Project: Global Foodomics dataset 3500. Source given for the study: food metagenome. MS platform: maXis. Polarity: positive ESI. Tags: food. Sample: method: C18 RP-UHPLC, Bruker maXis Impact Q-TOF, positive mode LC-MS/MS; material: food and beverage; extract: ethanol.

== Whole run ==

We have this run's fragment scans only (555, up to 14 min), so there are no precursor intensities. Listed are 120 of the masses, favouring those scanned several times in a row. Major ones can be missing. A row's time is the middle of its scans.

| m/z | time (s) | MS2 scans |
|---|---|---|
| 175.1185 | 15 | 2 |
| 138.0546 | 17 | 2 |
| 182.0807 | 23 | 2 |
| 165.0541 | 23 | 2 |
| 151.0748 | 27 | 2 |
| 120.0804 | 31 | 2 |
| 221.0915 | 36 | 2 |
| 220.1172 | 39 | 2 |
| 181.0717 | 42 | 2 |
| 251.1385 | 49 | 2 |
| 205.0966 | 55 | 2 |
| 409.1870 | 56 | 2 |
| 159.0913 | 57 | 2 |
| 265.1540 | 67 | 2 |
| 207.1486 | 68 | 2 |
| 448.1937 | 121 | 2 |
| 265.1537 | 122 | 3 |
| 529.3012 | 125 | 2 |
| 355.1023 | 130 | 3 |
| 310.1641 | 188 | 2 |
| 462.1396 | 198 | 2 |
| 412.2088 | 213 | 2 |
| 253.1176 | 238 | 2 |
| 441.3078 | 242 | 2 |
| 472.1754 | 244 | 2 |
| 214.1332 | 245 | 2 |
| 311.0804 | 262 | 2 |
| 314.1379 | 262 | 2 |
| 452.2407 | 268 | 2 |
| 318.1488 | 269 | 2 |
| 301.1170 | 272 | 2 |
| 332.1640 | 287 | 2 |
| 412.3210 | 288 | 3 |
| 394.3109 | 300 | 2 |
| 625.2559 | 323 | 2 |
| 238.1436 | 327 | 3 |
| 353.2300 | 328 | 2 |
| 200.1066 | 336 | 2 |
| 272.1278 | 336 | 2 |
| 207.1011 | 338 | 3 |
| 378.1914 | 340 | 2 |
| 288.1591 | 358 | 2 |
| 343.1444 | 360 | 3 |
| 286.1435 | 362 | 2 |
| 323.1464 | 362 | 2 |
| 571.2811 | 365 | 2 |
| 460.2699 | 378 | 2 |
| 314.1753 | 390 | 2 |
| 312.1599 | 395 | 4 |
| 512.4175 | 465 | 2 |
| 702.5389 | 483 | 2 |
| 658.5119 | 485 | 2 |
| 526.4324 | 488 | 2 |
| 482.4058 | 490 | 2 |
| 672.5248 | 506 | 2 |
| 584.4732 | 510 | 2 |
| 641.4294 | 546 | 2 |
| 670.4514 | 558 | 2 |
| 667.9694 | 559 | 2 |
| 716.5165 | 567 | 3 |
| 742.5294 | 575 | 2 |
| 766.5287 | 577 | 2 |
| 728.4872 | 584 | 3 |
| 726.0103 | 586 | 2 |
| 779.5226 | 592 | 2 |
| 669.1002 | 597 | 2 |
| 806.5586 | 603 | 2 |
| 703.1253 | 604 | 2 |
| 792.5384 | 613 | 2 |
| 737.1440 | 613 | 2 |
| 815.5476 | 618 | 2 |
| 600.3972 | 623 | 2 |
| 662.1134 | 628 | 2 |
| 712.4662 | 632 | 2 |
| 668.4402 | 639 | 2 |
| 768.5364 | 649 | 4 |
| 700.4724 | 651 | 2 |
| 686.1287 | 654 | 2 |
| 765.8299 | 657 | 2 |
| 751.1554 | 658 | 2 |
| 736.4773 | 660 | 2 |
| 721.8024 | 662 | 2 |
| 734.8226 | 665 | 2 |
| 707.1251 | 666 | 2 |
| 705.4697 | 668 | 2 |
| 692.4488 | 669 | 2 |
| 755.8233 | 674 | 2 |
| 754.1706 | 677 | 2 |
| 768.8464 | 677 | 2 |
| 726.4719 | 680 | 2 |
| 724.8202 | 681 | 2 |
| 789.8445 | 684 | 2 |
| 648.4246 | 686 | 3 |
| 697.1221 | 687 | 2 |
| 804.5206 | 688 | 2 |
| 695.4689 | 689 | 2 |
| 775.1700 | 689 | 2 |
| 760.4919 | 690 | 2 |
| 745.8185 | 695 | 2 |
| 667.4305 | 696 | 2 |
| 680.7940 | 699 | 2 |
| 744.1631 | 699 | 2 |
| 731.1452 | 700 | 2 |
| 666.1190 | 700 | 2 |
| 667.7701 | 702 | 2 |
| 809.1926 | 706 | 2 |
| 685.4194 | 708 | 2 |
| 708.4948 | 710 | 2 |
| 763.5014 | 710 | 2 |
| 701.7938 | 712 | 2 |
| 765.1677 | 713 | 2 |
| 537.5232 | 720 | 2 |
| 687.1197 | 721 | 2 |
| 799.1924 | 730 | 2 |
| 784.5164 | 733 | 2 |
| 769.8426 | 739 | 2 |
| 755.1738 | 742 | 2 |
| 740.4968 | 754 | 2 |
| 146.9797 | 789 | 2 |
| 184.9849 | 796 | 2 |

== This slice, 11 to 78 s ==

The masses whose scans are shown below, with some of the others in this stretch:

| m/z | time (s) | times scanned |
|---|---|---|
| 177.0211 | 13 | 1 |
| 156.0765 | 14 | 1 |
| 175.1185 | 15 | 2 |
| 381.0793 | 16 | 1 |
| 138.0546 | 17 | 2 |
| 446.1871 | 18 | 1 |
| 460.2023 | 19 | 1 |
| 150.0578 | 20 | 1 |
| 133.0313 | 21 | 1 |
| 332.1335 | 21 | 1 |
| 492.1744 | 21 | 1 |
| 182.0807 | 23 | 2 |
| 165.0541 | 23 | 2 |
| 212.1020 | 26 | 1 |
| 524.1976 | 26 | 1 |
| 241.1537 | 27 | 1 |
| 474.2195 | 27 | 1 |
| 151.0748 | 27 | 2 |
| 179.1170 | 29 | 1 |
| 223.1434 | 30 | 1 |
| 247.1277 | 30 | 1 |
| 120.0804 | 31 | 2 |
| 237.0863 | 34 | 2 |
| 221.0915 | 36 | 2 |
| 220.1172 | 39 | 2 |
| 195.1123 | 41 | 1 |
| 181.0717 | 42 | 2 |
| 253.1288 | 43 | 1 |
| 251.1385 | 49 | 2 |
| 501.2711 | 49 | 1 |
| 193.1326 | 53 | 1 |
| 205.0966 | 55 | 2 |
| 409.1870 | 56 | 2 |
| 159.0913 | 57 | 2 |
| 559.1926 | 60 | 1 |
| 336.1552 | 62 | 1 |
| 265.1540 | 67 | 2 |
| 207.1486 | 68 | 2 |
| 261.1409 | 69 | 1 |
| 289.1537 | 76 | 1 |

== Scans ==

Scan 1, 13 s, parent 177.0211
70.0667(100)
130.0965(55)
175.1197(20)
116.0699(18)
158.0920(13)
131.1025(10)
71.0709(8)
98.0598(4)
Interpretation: No annotation.

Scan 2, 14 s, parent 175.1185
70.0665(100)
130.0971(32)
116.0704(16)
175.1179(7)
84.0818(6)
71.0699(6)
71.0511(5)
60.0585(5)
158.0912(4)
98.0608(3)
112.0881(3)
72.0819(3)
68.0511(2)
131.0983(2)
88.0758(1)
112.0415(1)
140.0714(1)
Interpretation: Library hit: Arginine; C6H14N4O2; [M+H]+; NC(N)=NCCCC(N)C(=O)O. Class: Organic acids and derivatives / Carboxylic acids and derivatives.
Fragment ions:
m/z 116.0704 C5H10NO2+ (piece *CCCC(N)C(=O)O)
m/z 130.0971 C5H12N3O+ loss of CH3NO
m/z 158.0912 C6H12N3O2+ loss of NH3
m/z 175.1179 C6H15N4O2+ precursor

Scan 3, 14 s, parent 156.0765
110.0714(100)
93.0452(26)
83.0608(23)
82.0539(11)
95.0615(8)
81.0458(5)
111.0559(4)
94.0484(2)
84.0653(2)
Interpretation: histidine, C6H9N3O2, [M+H]+, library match (level 2). SMILES c1nc(CC(N)C(=O)O)c[nH]1. Compound class: Organic acids and derivatives / Carboxylic acids and derivatives.
Fragment ions:
m/z 83.0608 C4H7N2+ (piece *Cc1c[nH]cn1)
m/z 93.0452 C5H5N2+ loss of CH5NO2
m/z 110.0714 C5H8N3+ histidine immonium
m/z 111.0559 C5H7N2O+ loss of CH3NO

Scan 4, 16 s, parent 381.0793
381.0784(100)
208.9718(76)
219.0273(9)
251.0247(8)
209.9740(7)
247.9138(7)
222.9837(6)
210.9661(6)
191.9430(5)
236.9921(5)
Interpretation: Likely inorganic or metal-containing ion.

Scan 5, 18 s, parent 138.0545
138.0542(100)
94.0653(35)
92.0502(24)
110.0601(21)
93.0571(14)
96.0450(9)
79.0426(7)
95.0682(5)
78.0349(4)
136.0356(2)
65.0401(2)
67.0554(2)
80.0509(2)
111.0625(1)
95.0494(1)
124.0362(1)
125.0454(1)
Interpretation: The ion is C7H8NO2+. Class: Pyridines and derivatives.
Fragment ions:
m/z 79.0426 C5H5N+•
m/z 92.0502 C6H6N+ loss of CH2O2
m/z 93.0571 C6H7N+•
m/z 94.0653 C6H8N+ loss of CO2
m/z 96.0450 C5H6NO+ loss of C2H2O
m/z 110.0601 C6H8NO+ loss of CO
m/z 138.0542 C7H8NO2+ precursor

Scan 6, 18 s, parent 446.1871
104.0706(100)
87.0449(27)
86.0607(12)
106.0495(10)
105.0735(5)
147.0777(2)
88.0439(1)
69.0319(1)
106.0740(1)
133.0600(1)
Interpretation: By mass alone: 106.0495 C3H8NO3+, 104.0706 C4H10NO2+, 87.0449 C4H7O2+, 86.0607 C4H8NO+.

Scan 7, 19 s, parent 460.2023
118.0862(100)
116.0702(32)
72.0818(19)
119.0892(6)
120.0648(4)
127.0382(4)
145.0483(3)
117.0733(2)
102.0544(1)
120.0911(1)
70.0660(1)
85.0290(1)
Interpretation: By mass alone: 118.0862 C5H12NO2+, 116.0702 C5H10NO2+. Candidate ion formulas, none certain: C21H34NO8S+, score 0.09.

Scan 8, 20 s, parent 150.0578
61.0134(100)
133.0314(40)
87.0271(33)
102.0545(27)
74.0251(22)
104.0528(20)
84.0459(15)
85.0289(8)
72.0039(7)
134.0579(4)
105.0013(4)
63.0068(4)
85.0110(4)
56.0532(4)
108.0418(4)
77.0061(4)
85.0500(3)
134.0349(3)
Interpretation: C5H11NO2S, seen as [M+H]+; assigned to Methionine, CSCCC(N)C(=O)O.

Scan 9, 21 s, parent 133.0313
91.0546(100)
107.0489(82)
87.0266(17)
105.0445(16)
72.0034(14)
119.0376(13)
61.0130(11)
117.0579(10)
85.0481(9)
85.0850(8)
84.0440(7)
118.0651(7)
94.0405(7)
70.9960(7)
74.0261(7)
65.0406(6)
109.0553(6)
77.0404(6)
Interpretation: Elutes with scan 8, and the two masses fit one molecule, C5H11NO2S, as [M+H]+ there and [M+H-NH3]+ here. So this ion is probably C5H9O2S+.

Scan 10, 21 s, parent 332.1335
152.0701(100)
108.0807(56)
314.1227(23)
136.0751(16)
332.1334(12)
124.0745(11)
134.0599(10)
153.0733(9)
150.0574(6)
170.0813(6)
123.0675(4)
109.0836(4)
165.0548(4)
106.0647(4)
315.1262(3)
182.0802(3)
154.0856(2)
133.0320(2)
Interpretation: [M+H]+ of C14H21NO8; a weak lead is Pyridoxine + O-Hex, Cc1ncc(COC2OC(CO)C(O)C(O)C2O)c(CO)c1O or something close to it.
Fragment ions:
m/z 108.0807 C7H10N+
m/z 124.0745 C7H10NO+
m/z 134.0599 C8H8NO+
m/z 136.0751 C8H10NO+
m/z 152.0701 C8H10NO2+
m/z 170.0813 C8H12NO3+
m/z 314.1227 C14H20NO7+ loss of H2O
m/z 332.1334 C14H22NO8+ precursor
Possible structures for C14H21NO8 [M+H]+ (probability):
Pyridoxine + O-Hex, Cc1ncc(COC2OC(CO)C(O)C(O)C2O)c(CO)c1O 0.24
Cc1ncc(COCC2OC(O)C(O)C(O)C2O)c(CO)c1O 0.06
Cc1ncc(COC2(CO)OC(CO)C(O)C2O)c(CO)c1O 0.04
not listed 0.66

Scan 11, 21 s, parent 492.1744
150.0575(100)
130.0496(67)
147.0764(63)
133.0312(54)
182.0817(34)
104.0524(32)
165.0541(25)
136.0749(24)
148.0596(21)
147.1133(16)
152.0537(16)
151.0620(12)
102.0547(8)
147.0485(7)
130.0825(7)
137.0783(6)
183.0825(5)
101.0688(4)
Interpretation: By mass alone: 130.0496 C5H8NO3+, 102.0547 C4H8NO2+.

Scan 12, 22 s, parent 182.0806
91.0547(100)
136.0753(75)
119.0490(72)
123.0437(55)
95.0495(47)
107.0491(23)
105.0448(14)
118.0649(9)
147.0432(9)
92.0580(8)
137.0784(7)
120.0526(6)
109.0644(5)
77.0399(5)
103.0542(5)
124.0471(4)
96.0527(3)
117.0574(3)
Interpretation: Neutral formula C9H11NO3 ([M+H]+); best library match Tyrosine, SMILES NC(Cc1ccc(O)cc1)C(=O)O. Class: Carboxylic acids and derivatives.
Fragment ions:
m/z 91.0547 C7H7+ benzyl/tropylium
m/z 95.0495 C6H7O+ (piece *c1ccc(O)cc1)
m/z 103.0542 C8H7+ loss of CH5NO3
m/z 107.0491 C7H7O+ hydroxybenzyl
m/z 109.0644 C7H9O+ (piece *Cc1ccc(O)cc1)
m/z 118.0649 C8H8N+ loss of CH2O2 + H2O
m/z 119.0490 C8H7O+ loss of CH5NO2
m/z 123.0437 C7H7O2+ loss of C2H5NO
m/z 136.0753 C8H10NO+ tyrosine immonium
m/z 147.0432 C9H7O2+ loss of H2O + NH3

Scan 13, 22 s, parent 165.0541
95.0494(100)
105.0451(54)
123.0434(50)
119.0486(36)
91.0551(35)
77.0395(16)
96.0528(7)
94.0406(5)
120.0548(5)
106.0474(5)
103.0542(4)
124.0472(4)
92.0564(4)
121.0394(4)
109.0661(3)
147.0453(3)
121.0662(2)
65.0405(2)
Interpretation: Elutes with scan 12, and the two masses fit one molecule, C9H11NO3, as [M+H]+ there and [M+H-NH3]+ here. So this ion is probably C9H9O3+.
Fragment ions:
m/z 77.0395 C6H5+ loss of C3H4O3
m/z 91.0551 C7H7+ loss of C2H2O3
m/z 95.0494 C6H7O+ loss of C3H2O2
m/z 103.0542 C8H7+ loss of CH2O3
m/z 119.0486 C8H7O+ loss of CH2O2
m/z 123.0434 C7H7O2+ loss of C2H2O

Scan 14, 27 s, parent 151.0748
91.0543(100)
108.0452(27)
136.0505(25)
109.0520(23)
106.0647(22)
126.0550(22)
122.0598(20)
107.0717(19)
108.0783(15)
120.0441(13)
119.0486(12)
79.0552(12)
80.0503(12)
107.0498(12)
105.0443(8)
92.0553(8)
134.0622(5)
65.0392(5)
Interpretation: Tentative composition C9H11O2+.

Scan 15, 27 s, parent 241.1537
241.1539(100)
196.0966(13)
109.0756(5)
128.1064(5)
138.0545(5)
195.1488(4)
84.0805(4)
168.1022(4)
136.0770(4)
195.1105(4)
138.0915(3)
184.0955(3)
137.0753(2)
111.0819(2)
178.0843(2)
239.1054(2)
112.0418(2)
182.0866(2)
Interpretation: Tentative composition C12H21N2O3+.
Fragment ions:
m/z 84.0805 C5H10N+
m/z 109.0756 C6H9N2+
m/z 128.1064 C7H14NO+
m/z 138.0545 C7H8NO2+
m/z 138.0915 C8H12NO+
m/z 168.1022 C9H14NO2+ loss of C3H7NO
m/z 184.0955 C9H14NO3+ loss of C3H7N
m/z 195.1488 C11H19N2O+ loss of CH2O2
m/z 196.0966 C10H14NO3+ loss of C2H7N
m/z 241.1539 C12H21N2O3+ precursor

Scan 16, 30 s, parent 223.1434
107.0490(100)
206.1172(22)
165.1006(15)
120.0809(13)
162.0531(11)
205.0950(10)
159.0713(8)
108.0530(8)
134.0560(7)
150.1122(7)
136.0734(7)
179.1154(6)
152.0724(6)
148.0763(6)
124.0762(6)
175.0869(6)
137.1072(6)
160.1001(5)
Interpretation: Tentative composition C12H19N2O2+. The call may need more than this one scan.
Fragment ions:
m/z 107.0490 C7H7O+
m/z 120.0809 C8H10N+
m/z 124.0762 C7H10NO+ loss of C5H9NO
m/z 137.1072 C8H13N2+ loss of C4H6O2
m/z 148.0763 C9H10NO+ loss of C3H9NO
m/z 175.0869 C10H11N2O+
m/z 206.1172 C12H16NO2+ loss of NH3

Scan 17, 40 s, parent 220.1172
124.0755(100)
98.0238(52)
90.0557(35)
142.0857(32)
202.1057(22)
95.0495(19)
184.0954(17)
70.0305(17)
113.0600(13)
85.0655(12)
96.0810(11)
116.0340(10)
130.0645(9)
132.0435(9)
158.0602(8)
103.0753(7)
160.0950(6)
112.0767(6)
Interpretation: Tentative: pantothenic acid (C9H17NO5, [M+H]+), N(CCC(=O)O)C(=O)C(O)C(C)(C)CO, or a close isomer. Class: Organooxygen compounds.
Fragment ions:
m/z 85.0655 C5H9O+
m/z 90.0557 C3H8NO2+
m/z 95.0495 C6H7O+
m/z 96.0810 C6H10N+
m/z 98.0238 C4H4NO2+
m/z 103.0753 C5H11O2+
m/z 113.0600 C6H9O2+
m/z 116.0340 C4H6NO3+
m/z 124.0755 C7H10NO+
m/z 142.0857 C7H12NO2+ loss of C2H6O3
m/z 184.0954 C9H14NO3+ loss of 2 H2O
m/z 202.1057 C9H16NO4+ loss of H2O

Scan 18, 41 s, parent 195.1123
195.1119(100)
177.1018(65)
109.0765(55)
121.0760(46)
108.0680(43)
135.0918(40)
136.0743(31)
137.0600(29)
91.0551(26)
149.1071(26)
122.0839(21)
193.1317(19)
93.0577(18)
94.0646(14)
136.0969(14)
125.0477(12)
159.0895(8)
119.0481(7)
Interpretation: Ion C10H15N2O2+, likely [M+H]+ of C10H14N2O2; structure open.
Fragment ions:
m/z 91.0551 C7H7+
m/z 93.0577 C6H7N+•
m/z 94.0646 C6H8N+
m/z 108.0680 C6H8N2+•
m/z 109.0765 C6H9N2+ loss of C4H6O2
m/z 119.0481 C8H7O+ loss of C2H8N2O
m/z 121.0760 C7H9N2+ loss of C3H6O2
m/z 122.0839 C7H10N2+•
m/z 125.0477 C6H7NO2+•
m/z 135.0918 C8H11N2+ loss of C2H4O2
m/z 136.0743 C8H10NO+ loss of C2H5NO
m/z 137.0600 C8H9O2+ loss of C2H6N2
m/z 149.1071 C9H13N2+ loss of CH2O2
m/z 177.1018 C10H13N2O+ loss of H2O
m/z 195.1119 C10H15N2O2+ precursor

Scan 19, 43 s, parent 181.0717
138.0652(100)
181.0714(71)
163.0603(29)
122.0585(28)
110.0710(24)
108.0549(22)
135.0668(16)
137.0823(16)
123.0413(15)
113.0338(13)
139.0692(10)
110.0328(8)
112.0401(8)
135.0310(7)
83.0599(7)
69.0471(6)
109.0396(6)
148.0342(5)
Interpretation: C7H8N4O2, seen as [M+H]+. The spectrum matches Theobromine, c12ncn(C)c1c(=O)[nH]c(=O)n2C (MSI level 2). Class: Imidazopyrimidines.
Fragment ions:
m/z 83.0599 C4H7N2+ loss of C3H2N2O2
m/z 108.0549 C5H6N3+ loss of C2H3NO2
m/z 109.0396 C5H5N2O+ loss of C2H4N2O
m/z 110.0710 C5H8N3+ loss of C2HNO2
m/z 113.0338 C4H5N2O2+ loss of C3H4N2
m/z 122.0585 C5H6N4+•
m/z 135.0668 C6H7N4+ loss of CH2O2
m/z 137.0823 C6H9N4+ loss of CO2
m/z 138.0652 C6H8N3O+ loss of HNCO
m/z 163.0603 C7H7N4O+ loss of H2O
m/z 181.0714 C7H9N4O2+ precursor

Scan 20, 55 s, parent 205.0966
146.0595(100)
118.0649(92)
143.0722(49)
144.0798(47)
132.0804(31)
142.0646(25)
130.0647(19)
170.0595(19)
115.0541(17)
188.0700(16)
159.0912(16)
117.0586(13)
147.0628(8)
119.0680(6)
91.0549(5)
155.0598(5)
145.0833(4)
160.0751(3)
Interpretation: [M+H]+ of Tryptophan (C11H12N2O2); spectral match. NC(Cc1c[nH]c2ccccc12)C(=O)O. Compound class: Organoheterocyclic compounds / Indoles and derivatives.
Fragment ions:
m/z 91.0549 C7H7+
m/z 115.0541 C9H7+ loss of C2H6N2O2
m/z 118.0649 C8H8N+ (piece *c1c[nH]c2ccccc12)
m/z 130.0647 C9H8N+ indolylmethyl (quinolinium)
m/z 132.0804 C9H10N+ (piece *Cc1c[nH]c2ccccc12)
m/z 142.0646 C10H8N+ loss of CH5NO2
m/z 143.0722 C10H9N+•
m/z 144.0798 C10H10N+ loss of CH3NO2
m/z 146.0595 C9H8NO+ loss of C2H5NO
m/z 159.0912 C10H11N2+ tryptophan immonium
m/z 170.0595 C11H8NO+ loss of H2O + NH3
m/z 188.0700 C11H10NO2+ loss of NH3

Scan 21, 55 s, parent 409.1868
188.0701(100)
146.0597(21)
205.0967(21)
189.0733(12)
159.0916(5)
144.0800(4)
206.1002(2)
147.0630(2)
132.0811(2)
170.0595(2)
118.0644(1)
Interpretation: Elutes with scan 20, and together they fit one molecule, C11H12N2O2, as [M+H]+ there and [2M+H]+ here. The ion is then C22H25N4O4+.
Fragment ions:
m/z 144.0800 C10H10N+
m/z 146.0597 C9H8NO+
m/z 159.0916 C10H11N2+
m/z 188.0701 C11H10NO2+
m/z 205.0967 C11H13N2O2+

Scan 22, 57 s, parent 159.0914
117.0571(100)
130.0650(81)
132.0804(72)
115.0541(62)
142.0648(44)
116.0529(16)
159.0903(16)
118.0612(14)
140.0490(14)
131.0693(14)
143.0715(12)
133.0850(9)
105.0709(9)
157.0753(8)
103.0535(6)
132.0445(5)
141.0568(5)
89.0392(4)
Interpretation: The ion is C10H11N2+. Class: Indoles and derivatives.
Fragment ions:
m/z 103.0535 C8H7+ loss of C2H4N2
m/z 115.0541 C9H7+ loss of CH4N2
m/z 117.0571 C8H7N+•
m/z 130.0650 C9H8N+ loss of CH3N
m/z 132.0804 C9H10N+ loss of HCN
m/z 142.0648 C10H8N+ loss of NH3
m/z 143.0715 C10H9N+•
m/z 159.0903 C10H11N2+ precursor

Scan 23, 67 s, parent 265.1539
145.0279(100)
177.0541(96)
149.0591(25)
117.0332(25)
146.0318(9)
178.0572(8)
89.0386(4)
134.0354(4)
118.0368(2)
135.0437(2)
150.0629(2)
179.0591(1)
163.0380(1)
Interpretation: Neutral formula C14H20N2O3 ([M+H]+); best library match Feruloylputrescine, SMILES C(=Cc1ccc(O)c(OC)c1)C(=O)NCCCCN.
Fragment ions:
m/z 89.0386 C7H5+
m/z 117.0332 C8H5O+
m/z 135.0437 C8H7O2+
m/z 145.0279 C9H5O2+
m/z 149.0591 C9H9O2+ (piece *C=Cc1ccc(O)c(OC)c1)
m/z 177.0541 C10H9O3+ feruloyl acylium

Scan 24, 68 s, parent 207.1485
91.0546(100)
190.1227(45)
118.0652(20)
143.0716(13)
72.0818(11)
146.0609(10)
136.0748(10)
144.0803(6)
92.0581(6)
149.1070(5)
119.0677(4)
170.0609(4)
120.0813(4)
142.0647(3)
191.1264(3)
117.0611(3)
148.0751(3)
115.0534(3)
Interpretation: Ion C12H19N2O+, likely [M+H]+ of C12H18N2O; structure open. Class: Benzene and substituted derivatives.
Fragment ions:
m/z 91.0546 C7H7+
m/z 118.0652 C8H8N+ loss of C4H11NO
m/z 136.0748 C8H10NO+ loss of C4H9N
m/z 143.0716 C10H9N+•
m/z 144.0803 C10H10N+
m/z 149.1070 C9H13N2+ loss of C3H6O
m/z 190.1227 C12H16NO+ loss of NH3
Possible structures for C12H18N2O [M+H]+ (probability):
N-(4-aminobutyl)-2-phenylacetamide, NCCCCNC(=O)Cc1ccccc1 (in silico) 0.21
not listed 0.79

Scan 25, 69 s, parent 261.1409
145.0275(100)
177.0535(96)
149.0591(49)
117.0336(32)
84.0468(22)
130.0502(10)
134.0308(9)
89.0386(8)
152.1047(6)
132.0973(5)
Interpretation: By mass alone: 89.0386 C7H5+.

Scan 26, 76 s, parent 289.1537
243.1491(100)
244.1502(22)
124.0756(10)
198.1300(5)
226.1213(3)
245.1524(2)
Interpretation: Ion C16H21N2O3+, likely [M+H]+ of C16H20N2O3; structure open.
Fragment ions:
m/z 124.0756 C7H10NO+
m/z 243.1491 C15H19N2O+ loss of CH2O2

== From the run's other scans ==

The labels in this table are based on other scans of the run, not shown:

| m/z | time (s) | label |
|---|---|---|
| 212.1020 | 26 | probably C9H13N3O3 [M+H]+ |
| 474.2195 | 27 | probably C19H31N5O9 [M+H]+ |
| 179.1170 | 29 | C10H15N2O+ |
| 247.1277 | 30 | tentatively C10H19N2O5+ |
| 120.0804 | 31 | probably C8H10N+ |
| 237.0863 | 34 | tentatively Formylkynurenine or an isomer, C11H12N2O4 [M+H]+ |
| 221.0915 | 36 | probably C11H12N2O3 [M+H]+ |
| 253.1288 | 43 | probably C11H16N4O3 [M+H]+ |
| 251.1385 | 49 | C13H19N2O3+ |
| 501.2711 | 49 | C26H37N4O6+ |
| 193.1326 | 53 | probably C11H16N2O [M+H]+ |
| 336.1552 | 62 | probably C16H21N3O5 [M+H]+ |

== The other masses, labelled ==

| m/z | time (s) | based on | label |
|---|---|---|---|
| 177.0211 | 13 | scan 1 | no label |
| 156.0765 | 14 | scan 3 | putatively histidine, C6H9N3O2 [M+H]+ |
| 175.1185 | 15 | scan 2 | putatively Arginine, C6H14N4O2 [M+H]+ |
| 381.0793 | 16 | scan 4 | probably an inorganic or metal-containing ion |
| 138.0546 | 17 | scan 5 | C7H8NO2+ |
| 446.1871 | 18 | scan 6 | no label |
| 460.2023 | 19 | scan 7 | no label |
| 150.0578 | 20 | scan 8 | likely Methionine, C5H11NO2S [M+H]+ |
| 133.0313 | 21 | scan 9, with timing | probably [M+H-NH3]+ of the molecule that gives 150.0578 (likely Methionine) |
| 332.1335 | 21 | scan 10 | tentatively Pyridoxine + O-Hex or an isomer, C14H21NO8 [M+H]+ |
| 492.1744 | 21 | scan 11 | no label |
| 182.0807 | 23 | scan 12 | putatively Tyrosine, C9H11NO3 [M+H]+ |
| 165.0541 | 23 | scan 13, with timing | probably [M+H-NH3]+ of the molecule that gives 182.0807 (putatively Tyrosine) |
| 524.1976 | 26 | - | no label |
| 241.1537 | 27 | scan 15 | tentatively C12H21N2O3+ |
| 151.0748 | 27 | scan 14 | tentatively C9H11O2+ |
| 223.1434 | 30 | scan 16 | tentatively C12H19N2O2+ |
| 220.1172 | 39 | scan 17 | tentatively pantothenic acid or an isomer, C9H17NO5 [M+H]+ |
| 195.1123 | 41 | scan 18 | probably C10H14N2O2 [M+H]+ |
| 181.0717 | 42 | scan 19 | putatively Theobromine, C7H8N4O2 [M+H]+ |
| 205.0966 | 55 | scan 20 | putatively Tryptophan, C11H12N2O2 [M+H]+ |
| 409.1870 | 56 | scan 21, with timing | probably [2M+H]+ of the molecule that gives 205.0966 (putatively Tryptophan) |
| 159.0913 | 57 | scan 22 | C10H11N2+ |
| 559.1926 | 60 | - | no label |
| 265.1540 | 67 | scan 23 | putatively Feruloylputrescine, C14H20N2O3 [M+H]+ |
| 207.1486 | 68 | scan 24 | probably C12H18N2O [M+H]+ |
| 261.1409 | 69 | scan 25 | no label |
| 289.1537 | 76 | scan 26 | probably C16H20N2O3 [M+H]+ |

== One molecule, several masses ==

- At 20 s, 2 masses probably come from one molecule, likely Methionine (C5H11NO2S): 150.0578 [M+H]+ and 133.0313 [M+H-NH3]+.
- At 23 s, 2 masses probably come from one molecule, putatively Tyrosine (C9H11NO3): 182.0807 [M+H]+ and 165.0541 [M+H-NH3]+.
- At 55 s, 2 masses probably come from one molecule, putatively Tryptophan (C11H12N2O2): 205.0966 [M+H]+ and 409.1870 [2M+H]+.